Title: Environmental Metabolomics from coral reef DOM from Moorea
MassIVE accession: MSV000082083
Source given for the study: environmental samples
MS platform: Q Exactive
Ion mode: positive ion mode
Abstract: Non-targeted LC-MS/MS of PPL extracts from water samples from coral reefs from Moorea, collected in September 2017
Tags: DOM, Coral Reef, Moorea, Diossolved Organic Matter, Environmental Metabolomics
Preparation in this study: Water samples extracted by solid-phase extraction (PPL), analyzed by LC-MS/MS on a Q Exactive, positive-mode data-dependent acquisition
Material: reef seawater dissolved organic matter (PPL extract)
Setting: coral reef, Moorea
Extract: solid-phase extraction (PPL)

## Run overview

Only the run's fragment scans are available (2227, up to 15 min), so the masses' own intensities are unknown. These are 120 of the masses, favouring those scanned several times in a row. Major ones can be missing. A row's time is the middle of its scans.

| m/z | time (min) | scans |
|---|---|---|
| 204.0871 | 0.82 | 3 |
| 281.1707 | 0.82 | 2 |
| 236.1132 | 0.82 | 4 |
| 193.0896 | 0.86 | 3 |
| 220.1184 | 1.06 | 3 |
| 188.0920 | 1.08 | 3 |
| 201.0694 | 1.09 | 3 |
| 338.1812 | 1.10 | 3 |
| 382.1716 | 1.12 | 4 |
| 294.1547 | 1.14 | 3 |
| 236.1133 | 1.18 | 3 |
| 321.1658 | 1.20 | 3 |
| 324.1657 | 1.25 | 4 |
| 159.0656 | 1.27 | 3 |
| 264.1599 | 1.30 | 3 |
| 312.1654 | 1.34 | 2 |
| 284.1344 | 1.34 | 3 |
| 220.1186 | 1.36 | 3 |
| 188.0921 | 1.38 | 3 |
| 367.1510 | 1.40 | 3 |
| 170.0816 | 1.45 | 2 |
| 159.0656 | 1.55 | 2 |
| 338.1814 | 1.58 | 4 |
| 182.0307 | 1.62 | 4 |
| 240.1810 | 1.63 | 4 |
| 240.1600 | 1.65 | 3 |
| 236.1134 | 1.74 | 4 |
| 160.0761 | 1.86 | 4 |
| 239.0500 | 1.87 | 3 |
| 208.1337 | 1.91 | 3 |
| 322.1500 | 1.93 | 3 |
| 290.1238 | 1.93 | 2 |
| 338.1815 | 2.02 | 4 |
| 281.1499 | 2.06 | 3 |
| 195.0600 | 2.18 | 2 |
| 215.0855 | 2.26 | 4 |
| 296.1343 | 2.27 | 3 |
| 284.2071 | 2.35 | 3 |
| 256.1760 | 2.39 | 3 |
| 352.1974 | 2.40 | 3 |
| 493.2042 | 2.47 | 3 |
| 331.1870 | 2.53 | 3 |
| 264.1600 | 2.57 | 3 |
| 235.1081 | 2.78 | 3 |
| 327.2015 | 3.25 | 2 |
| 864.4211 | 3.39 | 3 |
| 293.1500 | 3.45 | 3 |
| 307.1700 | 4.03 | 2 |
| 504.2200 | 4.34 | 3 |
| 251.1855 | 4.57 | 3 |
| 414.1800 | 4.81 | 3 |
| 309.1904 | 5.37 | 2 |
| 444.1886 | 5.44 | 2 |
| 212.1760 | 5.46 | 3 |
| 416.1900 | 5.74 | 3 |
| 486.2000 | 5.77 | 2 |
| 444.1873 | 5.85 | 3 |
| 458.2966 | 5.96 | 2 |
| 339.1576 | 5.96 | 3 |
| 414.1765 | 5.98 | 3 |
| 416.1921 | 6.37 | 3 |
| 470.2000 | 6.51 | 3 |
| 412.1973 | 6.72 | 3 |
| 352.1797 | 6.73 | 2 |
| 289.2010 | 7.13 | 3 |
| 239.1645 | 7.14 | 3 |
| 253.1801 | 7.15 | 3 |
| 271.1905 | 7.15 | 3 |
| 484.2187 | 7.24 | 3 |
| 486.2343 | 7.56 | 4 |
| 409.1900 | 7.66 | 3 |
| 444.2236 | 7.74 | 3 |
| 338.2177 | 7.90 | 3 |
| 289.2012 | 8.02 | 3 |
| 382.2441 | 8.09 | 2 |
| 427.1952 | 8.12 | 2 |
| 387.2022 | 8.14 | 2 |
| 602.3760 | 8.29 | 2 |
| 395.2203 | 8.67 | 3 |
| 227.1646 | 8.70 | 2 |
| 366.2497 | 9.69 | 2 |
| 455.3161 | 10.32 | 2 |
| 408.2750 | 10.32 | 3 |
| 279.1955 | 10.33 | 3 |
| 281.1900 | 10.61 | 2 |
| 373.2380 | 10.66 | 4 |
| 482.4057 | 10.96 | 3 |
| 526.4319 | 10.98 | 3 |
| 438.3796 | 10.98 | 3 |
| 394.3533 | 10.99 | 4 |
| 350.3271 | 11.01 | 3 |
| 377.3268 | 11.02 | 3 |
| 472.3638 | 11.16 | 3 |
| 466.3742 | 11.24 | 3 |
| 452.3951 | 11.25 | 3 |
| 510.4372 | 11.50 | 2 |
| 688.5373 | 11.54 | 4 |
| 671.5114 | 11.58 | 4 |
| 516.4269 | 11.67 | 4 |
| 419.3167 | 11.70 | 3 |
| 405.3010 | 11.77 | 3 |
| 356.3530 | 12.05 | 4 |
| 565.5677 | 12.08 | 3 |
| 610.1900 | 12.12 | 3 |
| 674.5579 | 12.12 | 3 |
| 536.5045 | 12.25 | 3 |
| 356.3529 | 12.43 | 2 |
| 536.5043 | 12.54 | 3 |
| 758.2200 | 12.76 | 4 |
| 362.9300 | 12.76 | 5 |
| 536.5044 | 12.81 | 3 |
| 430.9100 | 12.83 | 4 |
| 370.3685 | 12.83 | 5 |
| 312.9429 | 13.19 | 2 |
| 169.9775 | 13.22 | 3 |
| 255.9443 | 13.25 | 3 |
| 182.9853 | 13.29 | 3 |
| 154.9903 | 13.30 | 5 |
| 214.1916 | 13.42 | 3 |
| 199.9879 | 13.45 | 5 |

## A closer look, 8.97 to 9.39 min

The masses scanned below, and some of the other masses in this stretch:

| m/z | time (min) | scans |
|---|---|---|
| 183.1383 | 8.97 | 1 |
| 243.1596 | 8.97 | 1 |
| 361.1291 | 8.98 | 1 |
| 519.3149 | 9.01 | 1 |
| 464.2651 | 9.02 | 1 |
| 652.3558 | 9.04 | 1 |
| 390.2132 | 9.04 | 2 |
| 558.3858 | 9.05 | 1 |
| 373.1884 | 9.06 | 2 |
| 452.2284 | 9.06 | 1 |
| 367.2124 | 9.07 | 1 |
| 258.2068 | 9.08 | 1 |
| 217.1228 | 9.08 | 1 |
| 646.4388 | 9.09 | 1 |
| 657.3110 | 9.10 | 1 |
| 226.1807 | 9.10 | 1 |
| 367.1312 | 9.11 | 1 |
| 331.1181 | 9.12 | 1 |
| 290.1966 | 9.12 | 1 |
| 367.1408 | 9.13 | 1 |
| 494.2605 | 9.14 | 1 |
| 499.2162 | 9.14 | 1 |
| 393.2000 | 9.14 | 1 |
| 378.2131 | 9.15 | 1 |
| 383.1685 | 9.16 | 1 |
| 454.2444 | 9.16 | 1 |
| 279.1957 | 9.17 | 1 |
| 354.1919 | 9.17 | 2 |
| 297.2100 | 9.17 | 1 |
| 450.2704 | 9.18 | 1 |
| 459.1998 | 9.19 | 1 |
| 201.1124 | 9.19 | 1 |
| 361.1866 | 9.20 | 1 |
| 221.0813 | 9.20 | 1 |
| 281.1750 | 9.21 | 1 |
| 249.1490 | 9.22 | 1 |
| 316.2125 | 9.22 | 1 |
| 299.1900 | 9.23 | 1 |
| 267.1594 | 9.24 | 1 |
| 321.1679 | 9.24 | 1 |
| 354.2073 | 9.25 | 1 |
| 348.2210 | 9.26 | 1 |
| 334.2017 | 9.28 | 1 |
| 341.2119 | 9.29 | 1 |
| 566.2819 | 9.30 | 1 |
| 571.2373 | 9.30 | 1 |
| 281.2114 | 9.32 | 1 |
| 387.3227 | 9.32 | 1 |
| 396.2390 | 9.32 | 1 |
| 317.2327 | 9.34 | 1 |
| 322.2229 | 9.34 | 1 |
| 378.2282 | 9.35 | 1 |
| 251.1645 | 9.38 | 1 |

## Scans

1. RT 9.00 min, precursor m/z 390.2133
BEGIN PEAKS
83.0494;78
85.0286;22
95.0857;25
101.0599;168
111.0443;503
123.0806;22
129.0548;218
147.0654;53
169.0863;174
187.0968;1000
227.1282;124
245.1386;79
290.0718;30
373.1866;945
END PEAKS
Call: Composition C18H32NO8+; not identified further. Likely class: Carboxylic acids and derivatives.

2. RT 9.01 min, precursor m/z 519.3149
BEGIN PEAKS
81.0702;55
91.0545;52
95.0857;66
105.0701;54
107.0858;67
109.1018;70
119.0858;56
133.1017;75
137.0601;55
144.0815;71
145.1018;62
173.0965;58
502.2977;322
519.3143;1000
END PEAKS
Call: C24H48NaO10+; most likely C24H48O10 as [M+Na]+. No structure assigned. This ion alone may not settle the call.

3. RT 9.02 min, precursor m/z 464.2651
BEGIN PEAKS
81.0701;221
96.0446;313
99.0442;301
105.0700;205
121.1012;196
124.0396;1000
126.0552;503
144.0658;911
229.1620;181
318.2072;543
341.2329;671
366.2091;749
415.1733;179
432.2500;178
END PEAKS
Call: Precursor loses C6H10O4 to 318.2072. Ion formula probably C25H38NO7+.

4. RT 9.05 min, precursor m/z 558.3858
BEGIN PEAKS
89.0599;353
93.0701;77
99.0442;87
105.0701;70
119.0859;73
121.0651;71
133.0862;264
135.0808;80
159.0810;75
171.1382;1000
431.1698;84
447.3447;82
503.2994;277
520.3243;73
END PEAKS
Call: Tentatively CCCCCCCC(=O)OCCOCCOCCOCCOCCOCCOCCOCCOCCO (C26H52O11, [M+NH4]+). This scan alone may not settle the call.
Candidates for C26H52O11 [M+NH4]+, with the chance of each: CCCCCCCC(=O)OCCOCCOCCOCCOCCOCCOCCOCCOCCO (0.69) | CCCCC(CC)C(=O)OCCOCCOCCOCCOCCOCCOCCOCCOCCO (0.05) | none of these (0.26)

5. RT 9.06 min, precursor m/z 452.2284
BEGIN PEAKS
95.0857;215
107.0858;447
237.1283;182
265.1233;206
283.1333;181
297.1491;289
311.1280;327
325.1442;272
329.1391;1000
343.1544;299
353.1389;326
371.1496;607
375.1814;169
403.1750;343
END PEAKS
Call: C23H34NO8+; most likely C23H30O8 as [M+NH4]+. No structure assigned.

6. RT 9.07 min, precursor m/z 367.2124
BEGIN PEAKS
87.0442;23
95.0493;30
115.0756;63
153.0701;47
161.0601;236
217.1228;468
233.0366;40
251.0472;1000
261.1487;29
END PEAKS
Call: Fragment formulas: 217.1228 C14H17O2+, 161.0601 C10H9O2+, 153.0701 C12H9+, 115.0756 C6H11O2+. C20H31O6+; most likely C20H30O6 as [M+H]+. No structure assigned. Some main peaks are unassigned, so the spectrum may be mixed.

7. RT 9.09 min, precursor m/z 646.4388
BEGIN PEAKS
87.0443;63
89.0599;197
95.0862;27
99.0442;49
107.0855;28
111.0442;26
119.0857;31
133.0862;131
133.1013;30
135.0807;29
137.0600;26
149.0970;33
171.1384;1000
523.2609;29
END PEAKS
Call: Tentatively CCCCCCCC(=O)OCCOCCOCCOCCOCCOCCOCCOCCOCCOCCOCCO (C30H60O13, [M+NH4]+). Likely class: Fatty Acyls. This scan alone may not settle the call.
Candidates for C30H60O13 [M+NH4]+, with the chance of each: CCCCCCCC(=O)OCCOCCOCCOCCOCCOCCOCCOCCOCCOCCOCCO (0.68) | CCCCC(CC)C(=O)OCCOCCOCCOCCOCCOCCOCCOCCOCCOCCOCCO (0.07) | none of these (0.25)

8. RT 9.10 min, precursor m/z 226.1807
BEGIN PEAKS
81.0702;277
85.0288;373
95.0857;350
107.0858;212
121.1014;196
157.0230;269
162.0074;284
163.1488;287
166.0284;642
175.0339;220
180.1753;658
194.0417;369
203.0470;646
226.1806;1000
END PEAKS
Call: Precursor loses CH2O2 to 180.1753. Composition C13H24NO2+; not identified further.

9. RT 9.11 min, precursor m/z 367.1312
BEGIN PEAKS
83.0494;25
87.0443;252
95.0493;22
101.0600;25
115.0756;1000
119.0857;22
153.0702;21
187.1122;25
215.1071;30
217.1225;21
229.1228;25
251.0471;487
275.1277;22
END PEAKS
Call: Fragments with one fitting formula: 115.0756 C6H11O2+, 87.0443 C4H7O2+. Ranked ion formulas (unconfirmed): C18H24O6P+, score 0.28.

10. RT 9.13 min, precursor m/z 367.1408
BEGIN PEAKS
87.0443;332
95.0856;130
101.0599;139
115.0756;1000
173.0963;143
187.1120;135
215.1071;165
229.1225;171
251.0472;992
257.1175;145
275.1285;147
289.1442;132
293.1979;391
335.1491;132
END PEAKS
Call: Fragments with one fitting formula: 115.0756 C6H11O2+, 101.0599 C5H9O2+, 95.0856 C7H11+, 87.0443 C4H7O2+.

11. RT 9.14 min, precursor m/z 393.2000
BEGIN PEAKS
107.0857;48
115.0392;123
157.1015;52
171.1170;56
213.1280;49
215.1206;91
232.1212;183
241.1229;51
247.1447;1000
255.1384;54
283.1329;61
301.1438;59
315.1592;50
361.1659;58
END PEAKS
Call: Fragments with one fitting formula: 171.1170 C13H15+, 157.1015 C12H13+, 115.0392 C5H7O3+.

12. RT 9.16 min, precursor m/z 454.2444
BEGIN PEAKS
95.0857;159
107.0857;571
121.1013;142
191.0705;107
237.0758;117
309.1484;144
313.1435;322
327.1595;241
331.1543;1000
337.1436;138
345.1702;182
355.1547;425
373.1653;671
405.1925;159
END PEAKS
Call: C23H36NO8+; most likely C23H32O8 as [M+NH4]+. No structure assigned.

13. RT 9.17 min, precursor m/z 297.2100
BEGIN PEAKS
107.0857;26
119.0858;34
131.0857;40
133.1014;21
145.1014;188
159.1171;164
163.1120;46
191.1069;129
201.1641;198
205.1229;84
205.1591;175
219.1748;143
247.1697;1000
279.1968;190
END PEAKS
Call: Unassigned.

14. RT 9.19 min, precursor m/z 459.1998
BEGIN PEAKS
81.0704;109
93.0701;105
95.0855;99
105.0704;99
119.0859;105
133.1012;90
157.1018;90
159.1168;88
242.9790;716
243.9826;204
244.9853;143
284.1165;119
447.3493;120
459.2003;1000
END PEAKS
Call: Comes out with scan 12, and together they fit one molecule, C23H32O8, as [M+NH4]+ there and [M+Na]+ here. That would make the ion C23H32NaO8+.

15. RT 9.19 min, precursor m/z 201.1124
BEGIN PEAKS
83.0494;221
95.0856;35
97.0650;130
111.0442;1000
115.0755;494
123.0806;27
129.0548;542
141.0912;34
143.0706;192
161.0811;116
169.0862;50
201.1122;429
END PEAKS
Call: Assigned ions: 129.0548 C6H9O3+, 111.0442 C6H7O2+. Composition C10H17O4+; not identified further.

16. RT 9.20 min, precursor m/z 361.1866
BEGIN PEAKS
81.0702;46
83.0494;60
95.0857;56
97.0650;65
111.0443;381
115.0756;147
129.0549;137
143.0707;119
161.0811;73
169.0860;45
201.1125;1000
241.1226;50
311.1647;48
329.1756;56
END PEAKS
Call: C17H29O8+; most likely C17H28O8 as [M+H]+. No structure assigned.

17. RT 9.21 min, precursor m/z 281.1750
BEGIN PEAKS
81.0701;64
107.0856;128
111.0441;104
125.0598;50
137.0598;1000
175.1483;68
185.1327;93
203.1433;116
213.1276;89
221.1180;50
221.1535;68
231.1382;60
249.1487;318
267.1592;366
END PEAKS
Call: Precursor loses CH4O to 249.1487. C16H25O4+; most likely C16H24O4 as [M+H]+. No structure assigned.

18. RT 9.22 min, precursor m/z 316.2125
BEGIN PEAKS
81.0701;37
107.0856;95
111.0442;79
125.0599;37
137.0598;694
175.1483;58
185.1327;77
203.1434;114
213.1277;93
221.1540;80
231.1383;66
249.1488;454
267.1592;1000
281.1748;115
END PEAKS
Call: Peaks explained: 281.1748 C16H25O4+, 267.1592 C15H23O4+, 249.1488 C15H21O3+, 203.1434 C14H19O+, 137.0598 C8H9O2+, 107.0856 C8H11+. C16H30NO5+; most likely C16H26O5 as [M+NH4]+. No structure assigned.
Candidates for C16H26O5 [M+NH4]+, with the chance of each: 9-(2-methoxy-3,4-dimethyl-5-oxofuran-2-yl)nonanoic acid, COC1(CCCCCCCCC(=O)O)OC(=O)C(C)=C1C (in silico) (0.10) | none of these (0.90)

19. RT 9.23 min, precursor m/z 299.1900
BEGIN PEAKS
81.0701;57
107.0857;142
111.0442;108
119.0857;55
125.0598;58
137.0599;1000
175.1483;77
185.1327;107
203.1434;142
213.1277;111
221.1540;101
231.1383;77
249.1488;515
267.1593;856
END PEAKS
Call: Fragments with one fitting formula: 119.0857 C9H11+, 107.0857 C8H11+, 81.0701 C6H9+.

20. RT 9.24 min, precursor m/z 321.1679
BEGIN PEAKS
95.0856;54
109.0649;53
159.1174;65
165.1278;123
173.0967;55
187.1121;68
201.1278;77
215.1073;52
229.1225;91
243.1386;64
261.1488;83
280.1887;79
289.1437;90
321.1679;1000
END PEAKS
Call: Elutes with scan 18, and the two masses fit one molecule, C16H26O5, as [M+NH4]+ there and [M+Na]+ here. That would make the ion C16H26NaO5+.
Candidates for C16H26O5 [M+Na]+, with the chance of each: Artemether, COC1OC2OC3(C)CCC4C(C)CCC(C1C)C24OO3 (0.24) | COC1OC2OC3(C)OC24C(CC3O)C(C)CCC4C1C (0.05) | none of these (0.71)

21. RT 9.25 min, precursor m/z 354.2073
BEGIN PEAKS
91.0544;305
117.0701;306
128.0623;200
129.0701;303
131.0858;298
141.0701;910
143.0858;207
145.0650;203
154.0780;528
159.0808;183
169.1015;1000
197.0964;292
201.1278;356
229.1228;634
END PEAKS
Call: Peaks explained: 229.1228 C15H17O2+, 169.1015 C13H13+, 141.0701 C11H9+. Ion formula probably C22H28NO3+.

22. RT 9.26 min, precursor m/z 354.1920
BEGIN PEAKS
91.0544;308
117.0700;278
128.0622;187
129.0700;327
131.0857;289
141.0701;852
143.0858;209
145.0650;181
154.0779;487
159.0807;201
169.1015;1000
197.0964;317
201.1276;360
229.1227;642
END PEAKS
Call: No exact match. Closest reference: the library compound, C=C(C)C(=O)OC1CC(CO)CCCC(CO)=CC2OC(=O)C(=C)C21 ([M+NH4]+ 368.2068), shifted by -14.0157 (-CH2). So [M+NH4]+ of C18H24O6. Treat the relationship as a lead only.

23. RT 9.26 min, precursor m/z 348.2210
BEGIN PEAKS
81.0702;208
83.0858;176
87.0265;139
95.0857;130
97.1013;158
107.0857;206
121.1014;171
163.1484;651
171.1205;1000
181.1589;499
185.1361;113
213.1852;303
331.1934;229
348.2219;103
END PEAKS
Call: Fragment formulas: 171.1205 C10H19S+, 163.1484 C12H19+. Composition C17H34NO4S+; not identified further.

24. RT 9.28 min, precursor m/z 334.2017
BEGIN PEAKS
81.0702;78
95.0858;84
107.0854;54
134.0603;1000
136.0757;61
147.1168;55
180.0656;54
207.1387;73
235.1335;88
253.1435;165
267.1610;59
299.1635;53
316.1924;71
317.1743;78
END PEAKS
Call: Composition C19H28NO4+; not identified further.

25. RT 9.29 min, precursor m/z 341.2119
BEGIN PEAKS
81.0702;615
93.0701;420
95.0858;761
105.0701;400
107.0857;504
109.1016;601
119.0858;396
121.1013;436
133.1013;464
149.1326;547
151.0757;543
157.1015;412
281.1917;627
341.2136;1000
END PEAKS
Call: Composition C22H29O3+; not identified further.

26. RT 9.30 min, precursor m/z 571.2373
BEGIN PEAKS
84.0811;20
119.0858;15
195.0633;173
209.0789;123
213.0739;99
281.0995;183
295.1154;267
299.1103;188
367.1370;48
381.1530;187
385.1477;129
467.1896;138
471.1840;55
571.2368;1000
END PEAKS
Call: Assigned product ions: 467.1896 C21H32NaO10+, 381.1530 C17H26NaO8+, 299.1103 C12H20NaO7+, 295.1154 C13H20NaO6+, 281.0995 C12H18NaO6+, 195.0633 C8H12NaO4+. C25H40NaO13+; most likely C25H40O13 as [M+Na]+. No structure assigned.
Candidates for C25H40O13 [M+Na]+, with the chance of each: COC(=O)CC(C)OC(=O)CC(C)OC(=O)CC(C)OC(=O)CC(C)OC(=O)CC(C)OC(=O)CC(C)O (in silico) (0.18) | CCC(O)C(=O)OC(CC)C(=O)OC(CC)C(=O)OC(CC)C(=O)OC(CC)C(=O)OC(CC)C(=O)OC (0.04) | none of these (0.78)

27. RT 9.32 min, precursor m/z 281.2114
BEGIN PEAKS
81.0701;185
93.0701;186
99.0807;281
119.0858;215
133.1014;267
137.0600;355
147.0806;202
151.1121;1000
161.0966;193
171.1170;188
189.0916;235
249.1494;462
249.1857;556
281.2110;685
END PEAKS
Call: Precursor loses CH4O to 249.1857. C17H29O3+; most likely C17H28O3 as [M+H]+. No structure assigned.

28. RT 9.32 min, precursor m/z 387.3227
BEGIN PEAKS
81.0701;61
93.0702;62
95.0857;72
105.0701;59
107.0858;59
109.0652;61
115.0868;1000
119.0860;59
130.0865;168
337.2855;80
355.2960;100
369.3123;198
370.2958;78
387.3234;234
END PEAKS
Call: C21H43N2O4+; most likely C21H42N2O4 as [M+H]+. No structure assigned.

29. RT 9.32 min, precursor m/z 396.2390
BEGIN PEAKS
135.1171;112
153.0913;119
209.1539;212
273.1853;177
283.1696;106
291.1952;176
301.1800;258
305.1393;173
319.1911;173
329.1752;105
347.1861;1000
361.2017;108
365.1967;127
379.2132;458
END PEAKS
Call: C21H34NO6+; most likely C21H30O6 as [M+NH4]+. No structure assigned.

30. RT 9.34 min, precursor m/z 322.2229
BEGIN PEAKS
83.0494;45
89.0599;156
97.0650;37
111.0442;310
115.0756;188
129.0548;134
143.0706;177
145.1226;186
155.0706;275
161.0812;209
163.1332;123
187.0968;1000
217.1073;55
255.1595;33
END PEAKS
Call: Composition C15H32NO6+; not identified further.

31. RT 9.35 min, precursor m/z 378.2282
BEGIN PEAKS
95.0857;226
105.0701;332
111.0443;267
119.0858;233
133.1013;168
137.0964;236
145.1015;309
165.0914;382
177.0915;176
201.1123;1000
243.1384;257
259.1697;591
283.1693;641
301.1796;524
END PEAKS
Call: Composition C21H32NO5+; not identified further.

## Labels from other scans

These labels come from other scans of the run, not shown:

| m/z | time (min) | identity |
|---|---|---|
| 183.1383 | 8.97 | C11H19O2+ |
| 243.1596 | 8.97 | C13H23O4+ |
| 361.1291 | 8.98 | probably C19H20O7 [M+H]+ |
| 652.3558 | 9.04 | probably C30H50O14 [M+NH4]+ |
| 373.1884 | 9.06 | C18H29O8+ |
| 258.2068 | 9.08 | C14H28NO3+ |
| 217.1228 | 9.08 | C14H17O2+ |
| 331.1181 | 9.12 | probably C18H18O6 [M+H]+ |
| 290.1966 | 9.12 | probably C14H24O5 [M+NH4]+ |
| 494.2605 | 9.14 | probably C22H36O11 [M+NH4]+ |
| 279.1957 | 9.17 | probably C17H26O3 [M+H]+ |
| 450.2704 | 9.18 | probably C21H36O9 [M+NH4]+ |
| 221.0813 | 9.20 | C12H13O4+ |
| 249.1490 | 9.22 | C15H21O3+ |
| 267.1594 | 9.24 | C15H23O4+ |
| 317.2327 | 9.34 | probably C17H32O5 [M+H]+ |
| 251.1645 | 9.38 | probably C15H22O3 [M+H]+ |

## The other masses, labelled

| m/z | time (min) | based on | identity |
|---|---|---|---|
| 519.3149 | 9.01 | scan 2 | probably C24H48O10 [M+Na]+ |
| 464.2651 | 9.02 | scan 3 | tentatively C25H38NO7+ |
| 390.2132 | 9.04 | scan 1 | C18H32NO8+ |
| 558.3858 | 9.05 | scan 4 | tentatively CCCCCCCC(=O)OCCOCCOCCOCCOCCOCCOCCOCCOCCO, C26H52O11 [M+NH4]+, usually a lab contaminant |
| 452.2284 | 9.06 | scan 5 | probably C23H30O8 [M+NH4]+ |
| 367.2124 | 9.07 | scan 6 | probably C20H30O6 [M+H]+ (the spectrum may be mixed) |
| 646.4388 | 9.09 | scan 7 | tentatively CCCCCCCC(=O)OCCOCCOCCOCCOCCOCCOCCOCCOCCOCCOCCO, C30H60O13 [M+NH4]+, usually a lab contaminant |
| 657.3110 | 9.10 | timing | probably [M+Na]+ of the molecule that gives 652.3558 (C30H50O14) |
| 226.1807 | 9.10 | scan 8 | probably C13H24NO2+ |
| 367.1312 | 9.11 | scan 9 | not assigned |
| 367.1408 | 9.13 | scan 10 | not assigned |
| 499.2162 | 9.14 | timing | probably [M+Na]+ of the molecule that gives 494.2605 (C22H36O11) |
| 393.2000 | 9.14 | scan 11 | not assigned |
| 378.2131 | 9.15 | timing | probably [M+NH4]+ of the molecule that gives 361.1866 (C17H28O8) |
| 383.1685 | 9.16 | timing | probably [M+Na]+ of the molecule that gives 361.1866 (C17H28O8) |
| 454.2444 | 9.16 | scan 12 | probably C23H32O8 [M+NH4]+ |
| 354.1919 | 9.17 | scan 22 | probably C18H24O6 [M+NH4]+ |
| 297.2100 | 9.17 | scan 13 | not assigned |
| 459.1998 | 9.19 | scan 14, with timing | probably [M+Na]+ of the molecule that gives 454.2444 (C23H32O8) |
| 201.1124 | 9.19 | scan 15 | C10H17O4+ |
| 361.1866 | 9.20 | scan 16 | probably C17H28O8 [M+H]+ |
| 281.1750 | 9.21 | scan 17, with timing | probably [M+H-H2O]+ of the molecule that gives 316.2125 (C16H26O5) |
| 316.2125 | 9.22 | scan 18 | probably C16H26O5 [M+NH4]+ |
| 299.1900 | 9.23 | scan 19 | not assigned |
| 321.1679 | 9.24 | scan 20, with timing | probably [M+Na]+ of the molecule that gives 316.2125 (C16H26O5) |
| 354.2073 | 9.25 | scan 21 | tentatively C22H28NO3+ |
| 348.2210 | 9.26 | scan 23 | C17H34NO4S+ |
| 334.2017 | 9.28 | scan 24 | C19H28NO4+ |
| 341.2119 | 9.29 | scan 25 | C22H29O3+ |
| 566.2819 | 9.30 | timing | probably [M+NH4]+ of the molecule that gives 571.2373 (C25H40O13) |
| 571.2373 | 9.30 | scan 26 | probably C25H40O13 [M+Na]+ |
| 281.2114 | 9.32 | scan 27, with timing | probably [M+H-2H2O]+ of the molecule that gives 317.2327 (C17H32O5) |
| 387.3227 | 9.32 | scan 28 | probably C21H42N2O4 [M+H]+ |
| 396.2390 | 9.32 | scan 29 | probably C21H30O6 [M+NH4]+ |
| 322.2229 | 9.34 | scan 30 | C15H32NO6+, in a PEG-type series, so probably a contaminant |
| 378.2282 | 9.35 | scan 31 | C21H32NO5+ |

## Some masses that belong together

- At 9.04 min, 2 masses probably come from one molecule, C30H50O14: 652.3558 [M+NH4]+ and 657.3110 [M+Na]+.
- At 9.14 min, 2 masses probably come from one molecule, C22H36O11: 494.2605 [M+NH4]+ and 499.2162 [M+Na]+.
- At 9.16 min, 2 masses probably come from one molecule, C23H32O8: 454.2444 [M+NH4]+ and 459.1998 [M+Na]+.
- At 9.20 min, 3 masses probably come from one molecule, C17H28O8: 361.1866 [M+H]+, 383.1685 [M+Na]+ and 378.2131 [M+NH4]+.
- At 9.22 min, 3 masses probably come from one molecule, C16H26O5: 316.2125 [M+NH4]+, 321.1679 [M+Na]+ and 281.1750 [M+H-H2O]+.
- At 9.30 min, 2 masses probably come from one molecule, C25H40O13: 571.2373 [M+Na]+ and 566.2819 [M+NH4]+.
- At 9.34 min, 2 masses probably come from one molecule, C17H32O5: 317.2327 [M+H]+ and 281.2114 [M+H-2H2O]+.